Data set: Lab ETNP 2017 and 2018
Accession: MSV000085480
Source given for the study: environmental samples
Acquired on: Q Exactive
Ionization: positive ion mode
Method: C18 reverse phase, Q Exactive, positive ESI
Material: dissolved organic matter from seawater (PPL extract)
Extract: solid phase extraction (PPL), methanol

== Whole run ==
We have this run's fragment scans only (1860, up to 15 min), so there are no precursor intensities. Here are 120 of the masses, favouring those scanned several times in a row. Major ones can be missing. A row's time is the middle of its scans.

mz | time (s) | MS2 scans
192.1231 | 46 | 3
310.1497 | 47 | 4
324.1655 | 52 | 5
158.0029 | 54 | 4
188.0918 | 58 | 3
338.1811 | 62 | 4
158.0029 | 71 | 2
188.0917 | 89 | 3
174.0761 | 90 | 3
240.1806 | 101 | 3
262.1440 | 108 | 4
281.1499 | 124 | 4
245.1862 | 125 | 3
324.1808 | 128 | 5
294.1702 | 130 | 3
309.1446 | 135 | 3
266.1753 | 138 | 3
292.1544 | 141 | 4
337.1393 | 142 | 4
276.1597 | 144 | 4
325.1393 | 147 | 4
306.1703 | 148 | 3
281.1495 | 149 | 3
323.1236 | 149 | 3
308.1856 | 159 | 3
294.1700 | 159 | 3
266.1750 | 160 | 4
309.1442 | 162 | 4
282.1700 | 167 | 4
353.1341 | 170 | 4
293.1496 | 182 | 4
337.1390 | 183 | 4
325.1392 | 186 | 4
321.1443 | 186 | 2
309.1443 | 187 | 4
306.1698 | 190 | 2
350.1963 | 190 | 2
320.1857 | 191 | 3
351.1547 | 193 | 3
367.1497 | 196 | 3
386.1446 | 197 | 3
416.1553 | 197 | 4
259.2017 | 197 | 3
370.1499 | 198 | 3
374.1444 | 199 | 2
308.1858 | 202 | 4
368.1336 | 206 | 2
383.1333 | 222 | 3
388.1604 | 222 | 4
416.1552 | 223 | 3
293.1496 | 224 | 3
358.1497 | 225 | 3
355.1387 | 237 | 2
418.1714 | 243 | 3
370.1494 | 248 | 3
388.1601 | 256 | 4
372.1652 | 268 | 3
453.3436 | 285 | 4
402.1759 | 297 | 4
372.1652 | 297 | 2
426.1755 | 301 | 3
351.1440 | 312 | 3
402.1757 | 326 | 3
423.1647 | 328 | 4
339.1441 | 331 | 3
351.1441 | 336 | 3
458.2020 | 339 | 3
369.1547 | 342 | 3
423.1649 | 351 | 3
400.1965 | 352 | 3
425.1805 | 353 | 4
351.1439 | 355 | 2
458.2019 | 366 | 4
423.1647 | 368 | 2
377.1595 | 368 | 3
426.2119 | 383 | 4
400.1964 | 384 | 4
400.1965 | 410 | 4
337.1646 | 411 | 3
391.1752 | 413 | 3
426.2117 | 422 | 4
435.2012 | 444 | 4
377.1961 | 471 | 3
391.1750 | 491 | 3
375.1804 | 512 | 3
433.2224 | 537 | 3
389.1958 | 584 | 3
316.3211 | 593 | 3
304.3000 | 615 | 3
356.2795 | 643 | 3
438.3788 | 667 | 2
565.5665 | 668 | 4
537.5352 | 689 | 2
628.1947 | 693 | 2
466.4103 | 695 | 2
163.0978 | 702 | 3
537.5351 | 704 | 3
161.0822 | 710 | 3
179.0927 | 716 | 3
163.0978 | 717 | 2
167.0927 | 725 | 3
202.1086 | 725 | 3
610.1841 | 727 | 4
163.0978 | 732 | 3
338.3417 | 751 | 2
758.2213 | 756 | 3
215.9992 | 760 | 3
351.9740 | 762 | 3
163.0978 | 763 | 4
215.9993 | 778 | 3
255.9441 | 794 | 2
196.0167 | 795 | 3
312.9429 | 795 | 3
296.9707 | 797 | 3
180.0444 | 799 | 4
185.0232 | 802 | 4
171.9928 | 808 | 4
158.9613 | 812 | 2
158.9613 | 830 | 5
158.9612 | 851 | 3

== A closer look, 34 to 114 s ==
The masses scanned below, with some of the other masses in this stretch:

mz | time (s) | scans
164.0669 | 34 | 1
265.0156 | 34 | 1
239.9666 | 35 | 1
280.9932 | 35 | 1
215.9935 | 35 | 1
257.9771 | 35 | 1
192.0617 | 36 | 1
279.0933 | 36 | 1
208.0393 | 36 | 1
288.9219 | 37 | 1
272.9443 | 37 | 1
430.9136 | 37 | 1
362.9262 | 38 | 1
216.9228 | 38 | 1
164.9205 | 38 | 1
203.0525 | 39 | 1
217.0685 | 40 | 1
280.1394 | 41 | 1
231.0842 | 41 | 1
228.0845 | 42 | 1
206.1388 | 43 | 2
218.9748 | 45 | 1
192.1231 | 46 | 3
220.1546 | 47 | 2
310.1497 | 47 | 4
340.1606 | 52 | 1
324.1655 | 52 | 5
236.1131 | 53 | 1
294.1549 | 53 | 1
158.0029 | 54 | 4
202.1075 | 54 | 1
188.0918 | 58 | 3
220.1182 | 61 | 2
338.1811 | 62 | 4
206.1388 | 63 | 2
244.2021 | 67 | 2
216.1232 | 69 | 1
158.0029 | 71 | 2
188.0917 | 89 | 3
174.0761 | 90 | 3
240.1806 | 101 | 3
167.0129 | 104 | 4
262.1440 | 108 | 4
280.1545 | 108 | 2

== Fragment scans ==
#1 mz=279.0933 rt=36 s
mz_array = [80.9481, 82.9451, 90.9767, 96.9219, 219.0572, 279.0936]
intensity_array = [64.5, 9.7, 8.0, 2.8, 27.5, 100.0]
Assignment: Best ion formula, uncertain: C18H16OP+. A better scan would help confirm this.

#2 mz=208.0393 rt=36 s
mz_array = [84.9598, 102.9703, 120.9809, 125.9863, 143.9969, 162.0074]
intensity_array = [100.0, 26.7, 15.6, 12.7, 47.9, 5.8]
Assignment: Probably not a sample metabolite as such: calcium adduct ion, CaC7H10N3O2+. Confidence 0.80.

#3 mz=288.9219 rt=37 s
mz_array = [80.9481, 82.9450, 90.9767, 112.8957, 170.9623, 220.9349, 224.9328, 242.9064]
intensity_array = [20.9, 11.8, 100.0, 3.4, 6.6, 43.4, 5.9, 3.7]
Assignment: Likely inorganic or metal-containing ion. Confidence 0.80.

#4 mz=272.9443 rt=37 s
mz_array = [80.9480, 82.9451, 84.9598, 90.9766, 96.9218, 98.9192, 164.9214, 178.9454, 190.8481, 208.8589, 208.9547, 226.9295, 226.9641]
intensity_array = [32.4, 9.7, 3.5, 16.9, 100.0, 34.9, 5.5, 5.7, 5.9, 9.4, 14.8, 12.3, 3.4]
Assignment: Likely inorganic or metal-containing ion. Confidence 0.80.

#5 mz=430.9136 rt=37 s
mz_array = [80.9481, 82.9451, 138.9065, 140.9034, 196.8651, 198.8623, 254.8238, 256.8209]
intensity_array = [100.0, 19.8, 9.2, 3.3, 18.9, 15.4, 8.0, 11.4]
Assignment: Likely salt cluster ion. Confidence 0.80.

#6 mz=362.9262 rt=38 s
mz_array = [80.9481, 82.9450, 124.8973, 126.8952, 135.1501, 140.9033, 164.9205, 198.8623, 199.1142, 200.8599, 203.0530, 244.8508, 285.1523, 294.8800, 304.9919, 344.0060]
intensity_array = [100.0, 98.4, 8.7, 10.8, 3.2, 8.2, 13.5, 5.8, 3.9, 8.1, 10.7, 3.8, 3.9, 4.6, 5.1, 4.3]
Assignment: Likely salt cluster ion. Confidence 0.80.

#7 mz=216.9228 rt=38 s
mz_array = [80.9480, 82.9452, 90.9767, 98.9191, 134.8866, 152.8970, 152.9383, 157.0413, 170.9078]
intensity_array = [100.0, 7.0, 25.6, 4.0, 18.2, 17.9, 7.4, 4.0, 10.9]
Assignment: Likely inorganic or metal-containing ion. Confidence 0.80.

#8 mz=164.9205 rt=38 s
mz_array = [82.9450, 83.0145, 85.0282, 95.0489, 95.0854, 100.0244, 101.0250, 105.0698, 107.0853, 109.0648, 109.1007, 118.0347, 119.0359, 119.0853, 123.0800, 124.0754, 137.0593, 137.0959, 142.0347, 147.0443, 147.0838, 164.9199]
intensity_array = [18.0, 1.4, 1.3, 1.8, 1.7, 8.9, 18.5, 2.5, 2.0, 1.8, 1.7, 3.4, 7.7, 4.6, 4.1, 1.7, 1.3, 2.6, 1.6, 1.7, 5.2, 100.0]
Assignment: No formula scored well. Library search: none.

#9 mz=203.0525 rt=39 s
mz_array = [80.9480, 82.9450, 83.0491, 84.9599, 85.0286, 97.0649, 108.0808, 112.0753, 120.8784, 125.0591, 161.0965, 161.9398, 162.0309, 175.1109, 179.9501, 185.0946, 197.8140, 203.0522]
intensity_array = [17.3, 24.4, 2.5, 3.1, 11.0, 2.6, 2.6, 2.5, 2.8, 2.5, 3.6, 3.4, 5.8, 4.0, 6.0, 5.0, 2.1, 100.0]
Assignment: Composition C6H12NaO6+; not identified further. A better scan would help confirm this.

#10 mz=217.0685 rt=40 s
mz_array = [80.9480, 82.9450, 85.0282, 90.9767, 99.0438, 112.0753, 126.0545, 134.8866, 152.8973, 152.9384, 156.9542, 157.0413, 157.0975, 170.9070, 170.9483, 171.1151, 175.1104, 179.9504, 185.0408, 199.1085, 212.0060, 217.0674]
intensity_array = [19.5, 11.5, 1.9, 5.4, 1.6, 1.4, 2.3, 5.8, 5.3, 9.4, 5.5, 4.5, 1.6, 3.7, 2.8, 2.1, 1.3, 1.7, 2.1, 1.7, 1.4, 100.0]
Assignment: Likely inorganic or metal-containing ion. A better scan would help confirm this. Confidence 0.78.

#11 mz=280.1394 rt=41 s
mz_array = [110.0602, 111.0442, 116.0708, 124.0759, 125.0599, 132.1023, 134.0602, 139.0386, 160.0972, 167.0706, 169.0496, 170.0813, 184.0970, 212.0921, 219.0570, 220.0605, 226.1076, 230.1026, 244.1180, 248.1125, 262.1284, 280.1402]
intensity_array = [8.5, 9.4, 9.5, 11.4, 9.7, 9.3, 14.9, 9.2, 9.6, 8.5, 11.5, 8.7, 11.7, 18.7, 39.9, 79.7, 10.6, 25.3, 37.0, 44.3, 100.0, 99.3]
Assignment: C11H22NO7+; most likely C11H21NO7 as [M+H]+. No structure assigned. Confidence 0.85.
Fragment ions:
- 110.0602 C6H8NO+
- 111.0442 C6H7O2+
- 116.0708 C5H10NO2+
- 124.0759 C7H10NO+
- 125.0599 C7H9O2+
- 132.1023 C6H14NO2+
- 134.0602 C8H8NO+
- 139.0386 C7H7O3+
- 160.0972 C7H14NO3+
- 167.0706 C9H11O3+
- 169.0496 C8H9O4+
- 170.0813 C8H12NO3+
- 184.0970 C9H14NO3+
- 212.0921 C10H14NO4+
- 226.1076 C11H16NO4+ (3 H2O lost)
- 230.1026 C10H16NO5+
- 244.1180 C11H18NO5+ (2 H2O lost)
- 248.1125 C10H18NO6+ (CH4O lost)
- 262.1284 C11H20NO6+ (H2O lost)
- 280.1402 C11H22NO7+ (precursor)

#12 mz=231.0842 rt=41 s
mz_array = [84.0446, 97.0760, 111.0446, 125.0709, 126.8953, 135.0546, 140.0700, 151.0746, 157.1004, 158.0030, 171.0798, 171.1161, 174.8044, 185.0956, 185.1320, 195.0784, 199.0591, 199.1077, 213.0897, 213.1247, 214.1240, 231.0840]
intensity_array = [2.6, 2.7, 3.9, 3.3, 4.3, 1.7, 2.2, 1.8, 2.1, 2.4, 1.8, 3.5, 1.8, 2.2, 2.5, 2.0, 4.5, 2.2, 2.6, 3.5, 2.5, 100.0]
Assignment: Composition C8H16NaO6+; not identified further. A better scan would help confirm this.

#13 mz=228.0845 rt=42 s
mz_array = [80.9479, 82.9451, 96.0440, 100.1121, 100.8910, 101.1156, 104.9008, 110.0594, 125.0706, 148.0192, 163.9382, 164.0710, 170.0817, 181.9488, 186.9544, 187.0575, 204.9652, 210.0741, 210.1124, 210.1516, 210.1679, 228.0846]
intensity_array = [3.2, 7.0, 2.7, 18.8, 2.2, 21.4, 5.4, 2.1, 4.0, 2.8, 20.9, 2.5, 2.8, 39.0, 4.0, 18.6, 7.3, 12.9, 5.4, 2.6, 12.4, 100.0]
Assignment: Best ion formula, uncertain: C8H15NNaO5+. A better scan would help confirm this.

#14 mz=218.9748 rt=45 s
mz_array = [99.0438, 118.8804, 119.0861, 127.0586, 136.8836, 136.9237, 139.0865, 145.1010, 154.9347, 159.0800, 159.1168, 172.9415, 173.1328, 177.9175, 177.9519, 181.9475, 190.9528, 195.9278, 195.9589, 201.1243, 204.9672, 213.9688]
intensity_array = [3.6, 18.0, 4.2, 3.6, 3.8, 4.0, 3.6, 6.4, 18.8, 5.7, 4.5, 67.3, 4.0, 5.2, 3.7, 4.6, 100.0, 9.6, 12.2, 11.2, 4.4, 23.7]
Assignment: Likely inorganic or metal-containing ion. Confidence 0.80.

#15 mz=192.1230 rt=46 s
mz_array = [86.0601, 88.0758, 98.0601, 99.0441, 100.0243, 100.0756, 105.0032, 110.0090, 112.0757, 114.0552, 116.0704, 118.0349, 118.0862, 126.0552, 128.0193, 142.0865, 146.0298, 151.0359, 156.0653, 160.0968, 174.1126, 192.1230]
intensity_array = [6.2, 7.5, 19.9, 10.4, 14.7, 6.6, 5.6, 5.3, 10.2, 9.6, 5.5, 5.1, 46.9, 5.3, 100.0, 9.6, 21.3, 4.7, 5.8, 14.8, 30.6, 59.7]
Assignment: Best ion formula, uncertain: C8H18NO4+.

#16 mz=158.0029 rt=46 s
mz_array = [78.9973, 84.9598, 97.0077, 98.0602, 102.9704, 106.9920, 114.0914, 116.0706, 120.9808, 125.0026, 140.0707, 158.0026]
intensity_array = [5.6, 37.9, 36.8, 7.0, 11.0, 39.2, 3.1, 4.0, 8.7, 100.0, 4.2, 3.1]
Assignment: Probably not a sample metabolite as such: calcium adduct ion, CaC6H4N3+. Confidence 0.67.

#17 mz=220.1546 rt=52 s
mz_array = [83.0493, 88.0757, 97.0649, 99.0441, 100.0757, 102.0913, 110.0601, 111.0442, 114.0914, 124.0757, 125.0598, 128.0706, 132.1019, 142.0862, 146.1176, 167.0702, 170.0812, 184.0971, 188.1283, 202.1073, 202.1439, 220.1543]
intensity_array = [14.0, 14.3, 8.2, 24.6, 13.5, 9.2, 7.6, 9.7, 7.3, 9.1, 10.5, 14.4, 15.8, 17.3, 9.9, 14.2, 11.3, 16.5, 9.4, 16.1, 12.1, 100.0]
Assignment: C10H22NO4+; most likely C10H21NO4 as [M+H]+. No structure assigned. Confidence 0.78.
Fragment ions:
- 83.0493 C5H7O+
- 88.0757 C4H10NO+
- 97.0649 C6H9O+
- 99.0441 C5H7O2+
- 100.0757 C5H10NO+
- 102.0913 C5H12NO+
- 110.0601 C6H8NO+
- 111.0442 C6H7O2+
- 114.0914 C6H12NO+
- 124.0757 C7H10NO+
- 125.0598 C7H9O2+
- 132.1019 C6H14NO2+ (C4H8O2 lost)
- 142.0862 C7H12NO2+
- 146.1176 C7H16NO2+ (C3H6O2 lost)
- 188.1283 C9H18NO3+ (CH4O lost)
- 202.1439 C10H20NO3+ (H2O lost)
- 220.1543 C10H22NO4+ (precursor)

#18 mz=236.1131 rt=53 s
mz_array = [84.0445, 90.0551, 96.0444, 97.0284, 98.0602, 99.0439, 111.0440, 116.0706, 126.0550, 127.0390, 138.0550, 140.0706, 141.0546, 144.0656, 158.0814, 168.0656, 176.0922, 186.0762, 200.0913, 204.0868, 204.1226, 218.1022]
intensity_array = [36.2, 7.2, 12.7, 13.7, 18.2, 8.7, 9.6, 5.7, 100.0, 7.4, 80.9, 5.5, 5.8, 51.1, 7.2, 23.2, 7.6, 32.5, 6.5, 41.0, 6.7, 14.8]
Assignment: [M+H]+ of C9H17NO6; probably Methyl 2-acetamido-2-deoxy-glucopyranoside, COC1OC(CO)C(O)C(O)C1NC(C)=O or a near isomer. Confidence 0.77.
Fragment ions:
- 84.0445 C4H6NO+
- 90.0551 C3H8NO2+
- 96.0444 C5H6NO+
- 97.0284 C5H5O2+
- 98.0602 C5H8NO+
- 99.0439 C5H7O2+
- 111.0440 C6H7O2+
- 116.0706 C5H10NO2+
- 126.0550 C6H8NO2+
- 127.0390 C6H7O3+
- 138.0550 C7H8NO2+
- 140.0706 C7H10NO2+
- 141.0546 C7H9O3+
- 144.0656 C6H10NO3+ (C3H8O3 lost)
- 158.0814 C7H12NO3+ (C2H6O3 lost)
- 168.0656 C8H10NO3+
- 176.0922 C7H14NO4+ (C2H4O2 lost)
- 186.0762 C8H12NO4+
- 200.0913 C9H14NO4+ (2 H2O lost)
- 204.0868 C8H14NO5+ (CH4O lost)
- 218.1022 C9H16NO5+ (H2O lost)

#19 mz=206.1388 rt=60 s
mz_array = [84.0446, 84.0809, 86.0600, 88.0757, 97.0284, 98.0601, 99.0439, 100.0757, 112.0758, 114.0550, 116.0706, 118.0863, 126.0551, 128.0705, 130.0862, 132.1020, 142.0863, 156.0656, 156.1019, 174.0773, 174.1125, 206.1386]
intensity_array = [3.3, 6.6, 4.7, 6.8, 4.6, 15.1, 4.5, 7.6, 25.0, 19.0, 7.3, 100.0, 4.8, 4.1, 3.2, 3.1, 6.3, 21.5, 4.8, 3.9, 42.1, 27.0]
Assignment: C9H20NO4+; most likely C9H19NO4 as [M+H]+. No structure assigned. Confidence 0.74.
Fragment ions:
- 84.0809 C5H10N+
- 86.0600 C4H8NO+
- 88.0757 C4H10NO+
- 97.0284 C5H5O2+
- 98.0601 C5H8NO+
- 99.0439 C5H7O2+
- 100.0757 C5H10NO+
- 112.0758 C6H10NO+
- 116.0706 C5H10NO2+ (C4H10O2 lost)
- 118.0863 C5H12NO2+ (C4H8O2 lost)
- 126.0551 C6H8NO2+
- 128.0705 C6H10NO2+
- 142.0863 C7H12NO2+
- 156.1019 C8H14NO2+
- 174.1125 C8H16NO3+ (CH4O lost)
- 206.1386 C9H20NO4+ (precursor)

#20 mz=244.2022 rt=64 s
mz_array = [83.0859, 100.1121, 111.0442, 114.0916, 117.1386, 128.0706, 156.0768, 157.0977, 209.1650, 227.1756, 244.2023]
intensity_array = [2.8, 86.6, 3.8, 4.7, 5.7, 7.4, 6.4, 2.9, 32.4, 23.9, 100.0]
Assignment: [M+H]+ of C12H25N3O2; best candidate, uncertain: N'-(6-aminohexyl)hexanediamide, NCCCCCCNC(=O)CCCCC(N)=O. Confidence 0.51.
Fragment ions:
- 100.1121 C6H14N+
- 111.0442 C6H7O2+
- 114.0916 C6H12NO+
- 117.1386 C6H17N2+
- 128.0706 C6H10NO2+
- 209.1650 C12H21N2O+ (H2O + NH3 lost)
- 227.1756 C12H23N2O2+ (NH3 lost)
- 244.2023 C12H26N3O2+ (precursor)
Candidates for C12H25N3O2 [M+H]+, with the chance of each:
- N'-(6-aminohexyl)hexanediamide, NCCCCCCNC(=O)CCCCC(N)=O 51%
- something else 49%

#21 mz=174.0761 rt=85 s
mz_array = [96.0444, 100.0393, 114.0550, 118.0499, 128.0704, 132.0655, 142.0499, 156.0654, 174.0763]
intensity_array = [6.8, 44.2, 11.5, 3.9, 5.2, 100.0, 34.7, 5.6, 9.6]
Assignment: C7H12NO4+; most likely C7H11NO4 as [M+H]+. No structure assigned. Confidence 0.89.
Fragment ions:
- 96.0444 C5H6NO+ (C2H6O3 lost)
- 100.0393 C4H6NO2+ (C3H6O2 lost)
- 114.0550 C5H8NO2+ (C2H4O2 lost)
- 128.0704 C6H10NO2+ (CH2O2 lost)
- 132.0655 C5H10NO3+ (C2H2O lost)
- 142.0499 C6H8NO3+ (CH4O lost)
- 156.0654 C7H10NO3+ (H2O lost)
- 174.0763 C7H12NO4+ (precursor)

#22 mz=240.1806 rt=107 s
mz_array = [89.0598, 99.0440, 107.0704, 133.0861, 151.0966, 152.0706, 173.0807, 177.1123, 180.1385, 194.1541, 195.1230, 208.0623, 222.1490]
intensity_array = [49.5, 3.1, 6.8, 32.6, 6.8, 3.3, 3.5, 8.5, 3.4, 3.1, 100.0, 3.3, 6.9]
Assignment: [M+NH4]+ of C10H22O5, probably 3,6,9,12-Tetraoxatetradecan-1-ol, CCOCCOCCOCCOCCO. Confidence 0.71. Class: Organooxygen compounds.
Fragment ions:
- 89.0598 C4H9O2+
- 107.0704 C4H11O3+ (*OCCOCCO)
- 151.0966 C6H15O4+ (*OCCOCCOCCO)
- 177.1123 C8H17O4+
- 195.1230 C8H19O5+ (C2H7N lost)
Candidates for C10H22O5 [M+NH4]+, with the chance of each:
- 3,6,9,12-Tetraoxatetradecan-1-ol, CCOCCOCCOCCOCCO 71%
- something else 29%

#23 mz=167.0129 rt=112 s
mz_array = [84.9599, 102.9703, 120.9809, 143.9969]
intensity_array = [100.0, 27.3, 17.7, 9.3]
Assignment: Likely inorganic or metal-containing ion. Confidence 0.80.

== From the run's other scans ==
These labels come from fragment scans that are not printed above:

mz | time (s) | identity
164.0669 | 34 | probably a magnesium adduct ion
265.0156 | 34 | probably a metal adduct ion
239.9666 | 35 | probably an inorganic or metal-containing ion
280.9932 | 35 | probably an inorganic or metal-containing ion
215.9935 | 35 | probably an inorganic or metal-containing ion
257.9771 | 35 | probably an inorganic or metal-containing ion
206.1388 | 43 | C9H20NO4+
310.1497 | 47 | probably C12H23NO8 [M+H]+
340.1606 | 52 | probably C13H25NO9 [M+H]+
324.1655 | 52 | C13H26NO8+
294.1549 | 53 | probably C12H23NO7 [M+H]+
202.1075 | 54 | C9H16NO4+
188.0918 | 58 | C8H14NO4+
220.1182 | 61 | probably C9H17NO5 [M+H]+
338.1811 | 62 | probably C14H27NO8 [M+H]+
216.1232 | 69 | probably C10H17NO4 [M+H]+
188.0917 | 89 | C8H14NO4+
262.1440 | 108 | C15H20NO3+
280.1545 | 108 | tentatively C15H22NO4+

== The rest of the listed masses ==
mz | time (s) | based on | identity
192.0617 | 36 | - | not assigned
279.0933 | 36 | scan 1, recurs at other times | tentatively C18H16OP+ (perhaps background, or a peak's tail)
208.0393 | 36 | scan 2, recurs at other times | probably a calcium adduct ion (perhaps background, or a peak's tail)
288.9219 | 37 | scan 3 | probably an inorganic or metal-containing ion
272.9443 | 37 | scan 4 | probably an inorganic or metal-containing ion
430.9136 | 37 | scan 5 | probably a salt cluster ion
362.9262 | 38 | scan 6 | probably a salt cluster ion
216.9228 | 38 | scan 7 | probably an inorganic or metal-containing ion
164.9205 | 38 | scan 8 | not assigned
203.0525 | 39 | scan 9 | probably C6H12NaO6+
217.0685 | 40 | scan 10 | probably an inorganic or metal-containing ion
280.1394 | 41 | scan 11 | probably C11H21NO7 [M+H]+
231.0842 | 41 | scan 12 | probably C8H16NaO6+
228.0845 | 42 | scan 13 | tentatively C8H15NNaO5+
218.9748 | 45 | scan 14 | probably an inorganic or metal-containing ion
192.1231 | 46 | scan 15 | tentatively C8H18NO4+
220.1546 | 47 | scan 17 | probably C10H21NO4 [M+H]+
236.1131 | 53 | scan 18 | likely Methyl 2-acetamido-2-deoxy-glucopyranoside or an isomer, C9H17NO6 [M+H]+
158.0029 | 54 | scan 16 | probably a calcium adduct ion
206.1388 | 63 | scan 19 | probably C9H19NO4 [M+H]+
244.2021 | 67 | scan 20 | tentatively N'-(6-aminohexyl)hexanediamide, C12H25N3O2 [M+H]+, usually a lab contaminant
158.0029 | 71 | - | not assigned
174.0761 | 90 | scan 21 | probably C7H11NO4 [M+H]+
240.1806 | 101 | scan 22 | likely 3,6,9,12-Tetraoxatetradecan-1-ol, C10H22O5 [M+NH4]+, usually a lab contaminant
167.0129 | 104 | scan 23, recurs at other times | probably an inorganic or metal-containing ion (perhaps background, or a peak's tail)